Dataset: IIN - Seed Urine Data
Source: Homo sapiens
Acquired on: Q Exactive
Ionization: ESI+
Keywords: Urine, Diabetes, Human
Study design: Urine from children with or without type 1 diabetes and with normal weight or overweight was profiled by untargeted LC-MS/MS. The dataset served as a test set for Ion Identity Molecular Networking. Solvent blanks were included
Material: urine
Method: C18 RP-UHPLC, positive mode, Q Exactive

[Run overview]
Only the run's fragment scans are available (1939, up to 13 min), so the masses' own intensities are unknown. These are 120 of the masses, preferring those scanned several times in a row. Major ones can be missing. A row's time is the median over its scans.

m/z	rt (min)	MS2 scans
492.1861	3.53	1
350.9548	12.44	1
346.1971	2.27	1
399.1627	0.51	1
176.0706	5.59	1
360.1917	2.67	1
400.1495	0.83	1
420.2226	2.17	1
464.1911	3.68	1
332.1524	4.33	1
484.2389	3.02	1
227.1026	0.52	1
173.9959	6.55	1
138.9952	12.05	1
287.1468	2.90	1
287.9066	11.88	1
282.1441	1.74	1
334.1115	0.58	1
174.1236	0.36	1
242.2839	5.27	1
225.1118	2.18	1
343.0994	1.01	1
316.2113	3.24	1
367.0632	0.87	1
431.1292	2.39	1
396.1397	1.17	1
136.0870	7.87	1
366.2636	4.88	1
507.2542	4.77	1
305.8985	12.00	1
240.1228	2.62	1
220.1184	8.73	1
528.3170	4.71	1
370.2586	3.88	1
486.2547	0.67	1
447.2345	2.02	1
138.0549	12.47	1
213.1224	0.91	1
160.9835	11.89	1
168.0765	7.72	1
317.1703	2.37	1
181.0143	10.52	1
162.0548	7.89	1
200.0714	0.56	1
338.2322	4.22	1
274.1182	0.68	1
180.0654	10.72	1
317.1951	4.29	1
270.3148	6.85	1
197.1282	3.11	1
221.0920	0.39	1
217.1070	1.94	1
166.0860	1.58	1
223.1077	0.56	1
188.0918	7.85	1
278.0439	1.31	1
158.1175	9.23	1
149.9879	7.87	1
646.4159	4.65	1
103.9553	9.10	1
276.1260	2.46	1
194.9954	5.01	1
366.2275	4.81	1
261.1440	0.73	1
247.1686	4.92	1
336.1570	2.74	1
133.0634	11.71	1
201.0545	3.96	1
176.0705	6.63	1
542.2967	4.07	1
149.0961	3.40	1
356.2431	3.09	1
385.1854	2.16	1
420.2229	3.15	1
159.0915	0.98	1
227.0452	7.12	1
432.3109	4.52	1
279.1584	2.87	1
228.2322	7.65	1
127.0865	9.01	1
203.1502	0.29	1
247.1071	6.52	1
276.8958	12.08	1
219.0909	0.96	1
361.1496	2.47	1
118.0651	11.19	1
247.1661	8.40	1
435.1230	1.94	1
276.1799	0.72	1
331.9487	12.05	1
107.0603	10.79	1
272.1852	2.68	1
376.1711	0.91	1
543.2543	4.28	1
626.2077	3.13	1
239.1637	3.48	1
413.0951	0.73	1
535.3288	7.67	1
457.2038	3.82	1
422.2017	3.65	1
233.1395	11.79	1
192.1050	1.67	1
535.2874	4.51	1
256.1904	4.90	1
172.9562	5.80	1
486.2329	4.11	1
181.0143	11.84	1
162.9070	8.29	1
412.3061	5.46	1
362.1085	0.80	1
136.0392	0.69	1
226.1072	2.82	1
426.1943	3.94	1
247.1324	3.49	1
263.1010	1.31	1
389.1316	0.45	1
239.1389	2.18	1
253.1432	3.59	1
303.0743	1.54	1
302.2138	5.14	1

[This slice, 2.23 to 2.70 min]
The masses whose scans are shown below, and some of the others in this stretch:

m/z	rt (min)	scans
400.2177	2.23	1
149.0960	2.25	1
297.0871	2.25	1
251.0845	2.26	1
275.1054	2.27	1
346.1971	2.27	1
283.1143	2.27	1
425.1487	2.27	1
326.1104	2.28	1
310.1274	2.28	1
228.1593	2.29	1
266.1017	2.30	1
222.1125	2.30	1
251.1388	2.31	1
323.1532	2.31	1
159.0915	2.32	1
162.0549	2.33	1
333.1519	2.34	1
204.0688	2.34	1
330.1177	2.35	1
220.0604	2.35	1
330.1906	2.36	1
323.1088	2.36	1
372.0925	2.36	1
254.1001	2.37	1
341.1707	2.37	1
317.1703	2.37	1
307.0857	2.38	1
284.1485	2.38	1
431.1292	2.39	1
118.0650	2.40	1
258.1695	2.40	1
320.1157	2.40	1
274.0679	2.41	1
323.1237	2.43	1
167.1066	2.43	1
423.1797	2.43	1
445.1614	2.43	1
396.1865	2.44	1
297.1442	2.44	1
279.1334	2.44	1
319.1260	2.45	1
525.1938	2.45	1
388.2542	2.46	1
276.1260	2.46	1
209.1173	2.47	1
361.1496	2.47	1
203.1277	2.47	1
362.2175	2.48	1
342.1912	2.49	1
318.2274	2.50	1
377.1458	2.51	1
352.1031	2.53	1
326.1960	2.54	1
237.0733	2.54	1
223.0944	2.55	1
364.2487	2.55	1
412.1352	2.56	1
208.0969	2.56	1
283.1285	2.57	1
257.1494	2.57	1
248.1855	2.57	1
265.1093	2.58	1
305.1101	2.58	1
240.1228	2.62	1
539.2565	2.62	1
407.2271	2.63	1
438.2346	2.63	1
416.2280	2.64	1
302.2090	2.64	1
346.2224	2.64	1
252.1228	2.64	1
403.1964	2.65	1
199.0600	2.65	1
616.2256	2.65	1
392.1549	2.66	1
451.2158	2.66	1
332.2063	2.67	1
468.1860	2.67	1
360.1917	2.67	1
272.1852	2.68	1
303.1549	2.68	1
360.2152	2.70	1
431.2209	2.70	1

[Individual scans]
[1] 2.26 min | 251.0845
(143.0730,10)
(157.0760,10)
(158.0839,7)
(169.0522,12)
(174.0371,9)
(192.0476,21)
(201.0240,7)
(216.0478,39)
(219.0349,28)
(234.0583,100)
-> Fragment formulas: 234.0583 C12H12NO2S+, 216.0478 C12H10NOS+. Likely formula C12H14N2O2S ([M+H]+, ion C12H15N2O2S+).
Structure candidates for C12H14N2O2S [M+H]+, most likely first: CSc1[nH]c2ccccc2c1CC(N)C(=O)O (in silico), p=18%; none of these, p=82%

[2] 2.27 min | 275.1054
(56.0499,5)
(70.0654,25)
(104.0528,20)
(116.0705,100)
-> Peaks explained: 116.0705 C5H10NO2+, 70.0654 C4H8N+. Likely formula C11H18N2O4S ([M+H]+, ion C11H19N2O4S+). Class: Carboxylic acids and derivatives.
Structure candidates for C11H18N2O4S [M+H]+, most likely first: CSCCC(NC=O)C(=O)N1CCCC1C(=O)O (in silico), p=23%; none of these, p=77%

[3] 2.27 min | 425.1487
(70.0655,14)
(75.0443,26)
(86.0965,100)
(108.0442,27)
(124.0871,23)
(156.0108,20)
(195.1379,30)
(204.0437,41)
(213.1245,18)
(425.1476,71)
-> Low-mass fragments fit 86.0965 C5H12N+, 75.0443 C3H7O2+, 70.0655 C4H8N+. Formula candidates: C18H25N4O6S+ 0.20. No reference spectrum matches.

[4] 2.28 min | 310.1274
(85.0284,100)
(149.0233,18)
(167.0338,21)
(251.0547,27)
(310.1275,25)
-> Assigned product ions: 251.0547 C12H11O6+, 167.0338 C8H7O4+, 149.0233 C8H5O3+, 85.0284 C4H5O2+. Composition C15H20NO6+; not identified further.

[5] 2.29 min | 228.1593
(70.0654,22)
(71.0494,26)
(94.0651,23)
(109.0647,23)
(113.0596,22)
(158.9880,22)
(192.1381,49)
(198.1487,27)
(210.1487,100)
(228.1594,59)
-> Fragment formulas: 210.1487 C12H20NO2+, 198.1487 C11H20NO2+, 192.1381 C12H18NO+. Likely formula C12H21NO3 ([M+H]+, ion C12H22NO3+).

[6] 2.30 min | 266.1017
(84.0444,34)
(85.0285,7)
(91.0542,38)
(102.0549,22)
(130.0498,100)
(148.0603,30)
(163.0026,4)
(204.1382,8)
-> [M+H]+ of N-Phenylacetylglutamic acid (C13H15NO5); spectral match. c1ccccc1CC(=O)NC(CCC(=O)O)C(=O)O. Belongs to Carboxylic acids and derivatives.

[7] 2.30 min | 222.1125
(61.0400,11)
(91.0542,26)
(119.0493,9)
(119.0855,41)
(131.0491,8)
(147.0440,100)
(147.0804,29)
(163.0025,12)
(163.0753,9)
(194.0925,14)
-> Fragment formulas: 147.0804 C10H11O+, 147.0440 C9H7O2+, 119.0855 C9H11+, 91.0542 C7H7+. Composition C12H16NO3+; not identified further. Class: Carboxylic acids and derivatives.

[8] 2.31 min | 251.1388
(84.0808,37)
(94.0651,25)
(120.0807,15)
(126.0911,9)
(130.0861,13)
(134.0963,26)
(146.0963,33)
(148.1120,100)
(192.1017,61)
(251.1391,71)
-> Assigned product ions: 192.1017 C11H14NO2+, 148.1120 C10H14N+, 84.0808 C5H10N+. Composition C13H19N2O3+; not identified further.

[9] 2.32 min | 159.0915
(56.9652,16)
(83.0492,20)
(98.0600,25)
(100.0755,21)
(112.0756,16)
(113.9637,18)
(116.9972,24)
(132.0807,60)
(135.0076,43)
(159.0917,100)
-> Mass differences fit HCN to 132.0807. Likely formula C10H10N2 ([M+H]+, ion C10H11N2+).

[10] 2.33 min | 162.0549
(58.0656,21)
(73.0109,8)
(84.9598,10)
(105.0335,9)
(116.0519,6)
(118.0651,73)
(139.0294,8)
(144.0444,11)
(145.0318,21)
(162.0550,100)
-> Peaks explained: 144.0444 C9H6NO+, 118.0651 C8H8N+. Likely formula C9H7NO2 ([M+H]+, ion C9H8NO2+). Class: Indoles and derivatives.

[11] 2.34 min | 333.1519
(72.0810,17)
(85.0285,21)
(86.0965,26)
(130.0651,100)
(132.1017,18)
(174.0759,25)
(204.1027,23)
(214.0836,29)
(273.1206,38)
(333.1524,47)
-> Low-mass fragments fit 130.0651 C9H8N+, 86.0965 C5H12N+, 85.0285 C4H5O2+, 72.0810 C4H10N+. No confident formula. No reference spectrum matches.

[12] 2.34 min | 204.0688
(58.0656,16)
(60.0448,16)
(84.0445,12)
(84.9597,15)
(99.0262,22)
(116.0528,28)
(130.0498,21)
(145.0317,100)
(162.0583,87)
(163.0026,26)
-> Fragment formulas: 162.0583 C6H12NO2S+, 145.0317 C6H9O2S+, 130.0498 C5H8NO3+, 116.0528 C5H10NS+, 99.0262 C5H7S+, 60.0448 C2H6NO+. Composition C8H14NO3S+; not identified further. Class: Carboxylic acids and derivatives.

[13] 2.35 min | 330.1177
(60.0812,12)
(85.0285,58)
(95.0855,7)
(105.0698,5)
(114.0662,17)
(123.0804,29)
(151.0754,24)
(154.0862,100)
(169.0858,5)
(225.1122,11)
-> Fragment formulas: 154.0862 C8H12NO2+, 151.0754 C9H11O2+, 123.0804 C8H11O+, 85.0285 C4H5O2+. Tentative composition C14H20NO8+.

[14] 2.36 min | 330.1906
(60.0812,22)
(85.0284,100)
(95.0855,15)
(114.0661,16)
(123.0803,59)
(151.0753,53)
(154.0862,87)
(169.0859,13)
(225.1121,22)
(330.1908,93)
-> Assigned product ions: 154.0862 C8H12NO2+, 151.0753 C9H11O2+, 123.0803 C8H11O+, 85.0284 C4H5O2+. Fragments are those of a acylcarnitine. Mass fits CAR 9:2;O2, C16H27NO6, as [M+H]+.

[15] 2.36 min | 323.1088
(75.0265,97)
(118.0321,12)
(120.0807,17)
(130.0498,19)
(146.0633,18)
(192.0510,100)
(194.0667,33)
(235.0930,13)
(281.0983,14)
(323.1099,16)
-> Likely formula C12H22N2O4S2 ([M+H]+, ion C12H23N2O4S2+). Class: Carboxylic acids and derivatives.
Structure candidates for C12H22N2O4S2 [M+H]+, most likely first: CSCCNC(=O)CC(C)SCC(NC(C)=O)C(=O)O (in silico), p=13%; none of these, p=87%

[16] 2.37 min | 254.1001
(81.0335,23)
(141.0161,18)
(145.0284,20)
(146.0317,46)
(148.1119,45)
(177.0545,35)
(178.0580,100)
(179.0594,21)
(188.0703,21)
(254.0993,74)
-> Composition C10H17NNaO5+; not identified further. Another ion of the same compound would help confirm this. Some main peaks are unassigned, so the spectrum may be mixed.

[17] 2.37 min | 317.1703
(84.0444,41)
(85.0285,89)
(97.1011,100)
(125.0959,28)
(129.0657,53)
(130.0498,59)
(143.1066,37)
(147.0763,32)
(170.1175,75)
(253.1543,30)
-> Assigned product ions: 97.1011 C7H13+, 85.0285 C4H5O2+. Likely formula C14H24N2O6 ([M+H]+, ion C14H25N2O6+). Class: Carboxylic acids and derivatives.

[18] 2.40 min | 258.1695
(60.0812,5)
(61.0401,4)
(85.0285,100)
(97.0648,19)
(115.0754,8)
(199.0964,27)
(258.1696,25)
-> Peaks explained: 199.0964 C10H15O4+, 115.0754 C6H11O2+, 97.0648 C6H9O+, 85.0285 C4H5O2+, 60.0812 C3H10N+. Fragments are those of a acylcarnitine. Mass fits CAR 6:1, C13H23NO4, as [M+H]+.

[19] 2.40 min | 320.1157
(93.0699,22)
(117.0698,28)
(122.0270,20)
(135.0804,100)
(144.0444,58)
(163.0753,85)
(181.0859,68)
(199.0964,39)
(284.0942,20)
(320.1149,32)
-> Assigned product ions: 181.0859 C10H13O3+, 163.0753 C10H11O2+, 144.0444 C9H6NO+, 135.0804 C9H11O+. Composition C13H22NO6S+; not identified further. Class: Carboxylic acids and derivatives.

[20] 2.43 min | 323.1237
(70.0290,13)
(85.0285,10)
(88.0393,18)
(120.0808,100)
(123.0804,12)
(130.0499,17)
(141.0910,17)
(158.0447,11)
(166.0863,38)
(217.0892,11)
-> Fragments: 166.0863 C9H12NO2+, 120.0808 C8H10N+. Likely formula C15H18N2O6 ([M+H]+, ion C15H19N2O6+). Class: Carboxylic acids and derivatives.
Structure candidates for C15H18N2O6 [M+H]+, most likely first: CC(=O)NC(CC(=O)O)C(=O)NC(Cc1ccccc1)C(=O)O (in silico), p=21%; none of these, p=79%

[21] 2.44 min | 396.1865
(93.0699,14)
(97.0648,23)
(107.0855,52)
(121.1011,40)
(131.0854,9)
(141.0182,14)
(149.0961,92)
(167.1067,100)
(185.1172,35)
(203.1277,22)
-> Assigned product ions: 167.1067 C10H15O2+, 149.0961 C10H13O+, 121.1011 C9H13+, 107.0855 C8H11+. Likely formula C16H26O10 ([M+NH4]+, ion C16H30NO10+).

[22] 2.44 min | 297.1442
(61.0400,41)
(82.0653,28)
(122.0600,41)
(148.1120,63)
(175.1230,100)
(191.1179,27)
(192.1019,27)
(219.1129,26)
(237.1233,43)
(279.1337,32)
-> Assigned product ions: 175.1230 C11H15N2+, 148.1120 C10H14N+. Likely formula C14H20N2O5 ([M+H]+, ion C14H21N2O5+).
Structure candidates for C14H20N2O5 [M+H]+, most likely first: CC(=O)NC(CCCCn1c(C=O)ccc1CO)C(=O)O (in silico), p=7%; CC(=O)OCc1ccc(C=O)n1CCCCC(N)C(=O)O (in silico), p=3%; none of these, p=90%

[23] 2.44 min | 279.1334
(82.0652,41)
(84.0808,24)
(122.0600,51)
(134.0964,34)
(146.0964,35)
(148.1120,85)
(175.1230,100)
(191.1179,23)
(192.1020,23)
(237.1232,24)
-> Appears at about the same time as scan 22, and the two masses fit one molecule, C14H20N2O5, as [M+H]+ there and [M+H-H2O]+ here. So this ion is probably C14H19N2O4+.

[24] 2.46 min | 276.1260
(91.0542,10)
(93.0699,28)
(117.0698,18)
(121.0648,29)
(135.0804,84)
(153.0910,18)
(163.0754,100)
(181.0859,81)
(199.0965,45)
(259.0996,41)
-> Fragments: 259.0996 C12H19O4S+, 199.0965 C10H15O4+, 181.0859 C10H13O3+, 163.0754 C10H11O2+, 135.0804 C9H11O+, 121.0648 C8H9O+. Composition C12H22NO4S+; not identified further.

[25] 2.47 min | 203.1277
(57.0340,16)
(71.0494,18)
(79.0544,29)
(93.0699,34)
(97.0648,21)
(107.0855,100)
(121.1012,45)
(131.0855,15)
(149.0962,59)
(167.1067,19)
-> Fragments: 149.0962 C10H13O+, 121.1012 C9H13+, 107.0855 C8H11+. Likely formula C10H18O4 ([M+H]+, ion C10H19O4+).

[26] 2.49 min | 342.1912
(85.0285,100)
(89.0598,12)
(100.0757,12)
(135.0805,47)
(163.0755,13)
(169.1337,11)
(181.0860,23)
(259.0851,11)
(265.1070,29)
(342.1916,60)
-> Fragment formulas: 135.0805 C9H11O+, 85.0285 C4H5O2+. Lipid: CAR 10:3;O2 (C17H27NO6, [M+H]+).

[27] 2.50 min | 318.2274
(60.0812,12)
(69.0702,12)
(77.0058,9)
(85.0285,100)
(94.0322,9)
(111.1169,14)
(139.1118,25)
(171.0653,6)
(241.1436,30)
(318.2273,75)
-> CAR 9:0;O, C16H31NO5, [M+H]+; acylcarnitine by its class-specific fragments.

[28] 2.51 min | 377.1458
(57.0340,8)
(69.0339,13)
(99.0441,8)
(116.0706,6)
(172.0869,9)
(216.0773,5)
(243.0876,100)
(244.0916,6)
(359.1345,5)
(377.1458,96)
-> Assigned ions: 243.0876 C12H11N4O2+, 216.0773 C11H10N3O2+, 172.0869 C10H10N3+, 99.0441 C5H7O2+, 69.0339 C4H5O+, 57.0340 C3H5O+. Level 2: Riboflavin | C17H20N4O6 | [M+H]+ | Cc1cc2nc3c(O)nc(=O)nc-3n(CC(O)C(O)C(O)CO)c2cc1C. (Organoheterocyclic compounds / Pteridines and derivatives)

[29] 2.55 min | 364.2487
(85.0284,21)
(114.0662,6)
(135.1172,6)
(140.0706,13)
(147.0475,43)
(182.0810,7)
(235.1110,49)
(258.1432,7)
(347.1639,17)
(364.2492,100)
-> Low-mass fragments fit 140.0706 C7H10NO2+, 135.1172 C10H15+, 114.0662 C4H8N3O+, 85.0284 C4H5O2+. No confident formula. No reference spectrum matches.

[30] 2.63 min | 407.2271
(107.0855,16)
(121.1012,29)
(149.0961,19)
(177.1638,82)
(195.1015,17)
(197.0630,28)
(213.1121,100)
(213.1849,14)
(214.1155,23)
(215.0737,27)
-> Composition C19H35O9+; not identified further. Another ion of the same compound would help confirm this.

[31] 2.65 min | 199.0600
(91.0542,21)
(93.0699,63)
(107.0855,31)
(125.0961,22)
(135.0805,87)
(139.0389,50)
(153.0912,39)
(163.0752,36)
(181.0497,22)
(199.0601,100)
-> Mass differences fit H2O to 181.0497, C2H4O2 to 139.0389. Fragment formulas: 181.0497 C9H9O4+, 139.0389 C7H7O3+, 93.0699 C7H9+. Composition C9H11O5+; not identified further.

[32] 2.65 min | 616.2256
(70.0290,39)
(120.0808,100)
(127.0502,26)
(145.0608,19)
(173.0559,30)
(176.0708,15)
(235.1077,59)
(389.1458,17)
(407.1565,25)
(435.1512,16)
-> Fragments: 235.1077 C12H15N2O3+, 173.0559 C6H9N2O4+, 120.0808 C8H10N+, 70.0290 C3H4NO+. Likely formula C28H33N5O11 ([M+H]+, ion C28H34N5O11+). Class: Polypeptides.
Structure candidates for C28H33N5O11 [M+H]+, most likely first: NC(CC(=O)O)C(=O)NCC(=O)NC(CC(=O)O)C(=O)NC(Cc1ccccc1)C(=O)NC(Cc1ccc(O)cc1)C(=O)O (in silico), p=21%; none of these, p=79%

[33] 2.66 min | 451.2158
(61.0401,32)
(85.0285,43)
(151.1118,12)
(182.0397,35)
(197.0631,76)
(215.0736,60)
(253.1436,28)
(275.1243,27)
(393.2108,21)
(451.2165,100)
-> Low-mass fragments fit 151.1118 C10H15O+, 85.0285 C4H5O2+. No confident formula. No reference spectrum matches.

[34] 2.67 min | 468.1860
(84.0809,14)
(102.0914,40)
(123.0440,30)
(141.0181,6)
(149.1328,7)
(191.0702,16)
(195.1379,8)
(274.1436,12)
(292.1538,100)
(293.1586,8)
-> Mass differences fit C6H8O6 to 292.1538. Assigned product ions: 292.1538 C16H22NO4+, 274.1436 C16H20NO3+, 191.0702 C11H11O3+, 123.0440 C7H7O2+, 102.0914 C5H12NO+, 84.0809 C5H10N+. Tentative composition C22H30NO10+.

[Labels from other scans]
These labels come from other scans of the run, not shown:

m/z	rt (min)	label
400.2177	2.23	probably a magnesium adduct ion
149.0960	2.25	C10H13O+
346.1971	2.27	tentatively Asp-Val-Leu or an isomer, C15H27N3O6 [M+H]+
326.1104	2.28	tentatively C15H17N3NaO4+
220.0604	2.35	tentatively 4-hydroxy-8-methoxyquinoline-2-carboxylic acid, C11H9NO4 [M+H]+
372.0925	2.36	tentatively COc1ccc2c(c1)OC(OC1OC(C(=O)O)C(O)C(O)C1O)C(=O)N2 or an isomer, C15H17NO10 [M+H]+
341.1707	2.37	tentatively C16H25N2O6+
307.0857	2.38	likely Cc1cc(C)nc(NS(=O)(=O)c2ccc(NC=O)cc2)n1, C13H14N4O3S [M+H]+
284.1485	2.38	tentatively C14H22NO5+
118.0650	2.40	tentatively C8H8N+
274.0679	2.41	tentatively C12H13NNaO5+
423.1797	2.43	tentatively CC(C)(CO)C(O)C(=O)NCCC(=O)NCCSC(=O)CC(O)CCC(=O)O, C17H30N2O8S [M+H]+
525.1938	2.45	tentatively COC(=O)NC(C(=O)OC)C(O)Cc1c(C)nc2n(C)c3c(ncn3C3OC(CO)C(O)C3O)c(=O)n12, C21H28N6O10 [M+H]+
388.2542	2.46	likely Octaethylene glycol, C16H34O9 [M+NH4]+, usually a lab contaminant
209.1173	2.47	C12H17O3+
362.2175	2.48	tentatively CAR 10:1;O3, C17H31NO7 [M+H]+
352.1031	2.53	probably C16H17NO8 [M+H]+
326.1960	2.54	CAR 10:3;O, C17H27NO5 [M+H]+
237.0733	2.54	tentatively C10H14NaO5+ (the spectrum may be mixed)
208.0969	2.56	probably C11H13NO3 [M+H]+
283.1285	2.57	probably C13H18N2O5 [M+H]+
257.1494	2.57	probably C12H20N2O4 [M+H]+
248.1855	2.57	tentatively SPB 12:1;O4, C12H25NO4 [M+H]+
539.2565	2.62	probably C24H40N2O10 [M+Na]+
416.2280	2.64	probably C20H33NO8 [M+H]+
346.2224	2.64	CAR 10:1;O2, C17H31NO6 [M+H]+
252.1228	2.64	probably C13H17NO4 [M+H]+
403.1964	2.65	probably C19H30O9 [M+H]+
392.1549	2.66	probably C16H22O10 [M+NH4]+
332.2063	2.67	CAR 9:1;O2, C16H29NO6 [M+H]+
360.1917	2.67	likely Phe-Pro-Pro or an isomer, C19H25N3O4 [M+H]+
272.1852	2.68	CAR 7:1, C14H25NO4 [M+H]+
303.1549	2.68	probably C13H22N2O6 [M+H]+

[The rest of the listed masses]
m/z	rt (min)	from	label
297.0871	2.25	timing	probably [M+Na]+ of the molecule that gives 275.1054 (C11H18N2O4S)
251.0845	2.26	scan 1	probably C12H14N2O2S [M+H]+
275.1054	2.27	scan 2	probably C11H18N2O4S [M+H]+
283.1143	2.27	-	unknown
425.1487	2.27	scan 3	unknown
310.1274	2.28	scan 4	C15H20NO6+
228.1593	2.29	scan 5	probably C12H21NO3 [M+H]+
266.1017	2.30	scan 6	putatively N-Phenylacetylglutamic acid, C13H15NO5 [M+H]+
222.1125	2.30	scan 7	C12H16NO3+
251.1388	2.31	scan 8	C13H19N2O3+
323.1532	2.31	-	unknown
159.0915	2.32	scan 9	probably C10H10N2 [M+H]+
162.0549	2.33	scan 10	probably C9H7NO2 [M+H]+
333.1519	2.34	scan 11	unknown
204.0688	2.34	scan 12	C8H14NO3S+
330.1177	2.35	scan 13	tentatively C14H20NO8+
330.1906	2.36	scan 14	CAR 9:2;O2, C16H27NO6 [M+H]+
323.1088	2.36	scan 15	probably C12H22N2O4S2 [M+H]+
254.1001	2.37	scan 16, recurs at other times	probably C10H17NNaO5+ (the spectrum may be mixed) (perhaps background, or a peak's tail)
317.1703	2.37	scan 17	probably C14H24N2O6 [M+H]+
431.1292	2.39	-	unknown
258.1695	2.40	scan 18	CAR 6:1, C13H23NO4 [M+H]+
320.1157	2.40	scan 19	C13H22NO6S+
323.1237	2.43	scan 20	probably C15H18N2O6 [M+H]+
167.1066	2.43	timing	probably [M+H-2H2O]+ of the molecule that gives 203.1277 (C10H18O4)
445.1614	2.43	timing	probably [M+Na]+ of the molecule that gives 423.1797 (C17H30N2O8S)
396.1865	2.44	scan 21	probably C16H26O10 [M+NH4]+
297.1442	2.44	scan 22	probably C14H20N2O5 [M+H]+
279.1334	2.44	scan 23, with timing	probably [M+H-H2O]+ of the molecule that gives 297.1442 (C14H20N2O5)
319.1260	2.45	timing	probably [M+Na]+ of the molecule that gives 297.1442 (C14H20N2O5)
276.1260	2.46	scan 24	C12H22NO4S+
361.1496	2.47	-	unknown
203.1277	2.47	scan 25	probably C10H18O4 [M+H]+
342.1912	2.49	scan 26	CAR 10:3;O2, C17H27NO6 [M+H]+
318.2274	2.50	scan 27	CAR 9:0;O, C16H31NO5 [M+H]+
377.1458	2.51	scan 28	putatively Riboflavin, C17H20N4O6 [M+H]+
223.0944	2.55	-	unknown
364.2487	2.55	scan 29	unknown
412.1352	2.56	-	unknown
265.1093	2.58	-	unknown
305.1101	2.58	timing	probably [M+Na]+ of the molecule that gives 283.1285 (C13H18N2O5)
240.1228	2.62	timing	probably [M+H-NH3]+ of the molecule that gives 257.1494 (C12H20N2O4)
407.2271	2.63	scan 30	probably C19H35O9+
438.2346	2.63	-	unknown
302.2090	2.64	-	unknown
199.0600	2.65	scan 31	C9H11O5+
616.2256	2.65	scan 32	probably C28H33N5O11 [M+H]+
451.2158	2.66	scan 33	unknown
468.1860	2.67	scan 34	tentatively C22H30NO10+
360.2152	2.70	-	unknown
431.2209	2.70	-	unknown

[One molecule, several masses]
- At 2.27 min, 2 masses probably come from one molecule, C11H18N2O4S: 275.1054 [M+H]+ and 297.0871 [M+Na]+.
- At 2.43 min, 2 masses probably come from one molecule, tentatively CC(C)(CO)C(O)C(=O)NCCC(=O)NCCSC(=O)CC(O)CCC(=O)O (C17H30N2O8S): 423.1797 [M+H]+ and 445.1614 [M+Na]+.
- At 2.44 min, 3 masses probably come from one molecule, C14H20N2O5: 297.1442 [M+H]+, 319.1260 [M+Na]+ and 279.1334 [M+H-H2O]+.
- At 2.47 min, 2 masses probably come from one molecule, C10H18O4: 203.1277 [M+H]+ and 167.1066 [M+H-2H2O]+.
- At 2.57 min, 2 masses probably come from one molecule, C13H18N2O5: 283.1285 [M+H]+ and 305.1101 [M+Na]+.
- At 2.57 min, 2 masses probably come from one molecule, C12H20N2O4: 257.1494 [M+H]+ and 240.1228 [M+H-NH3]+.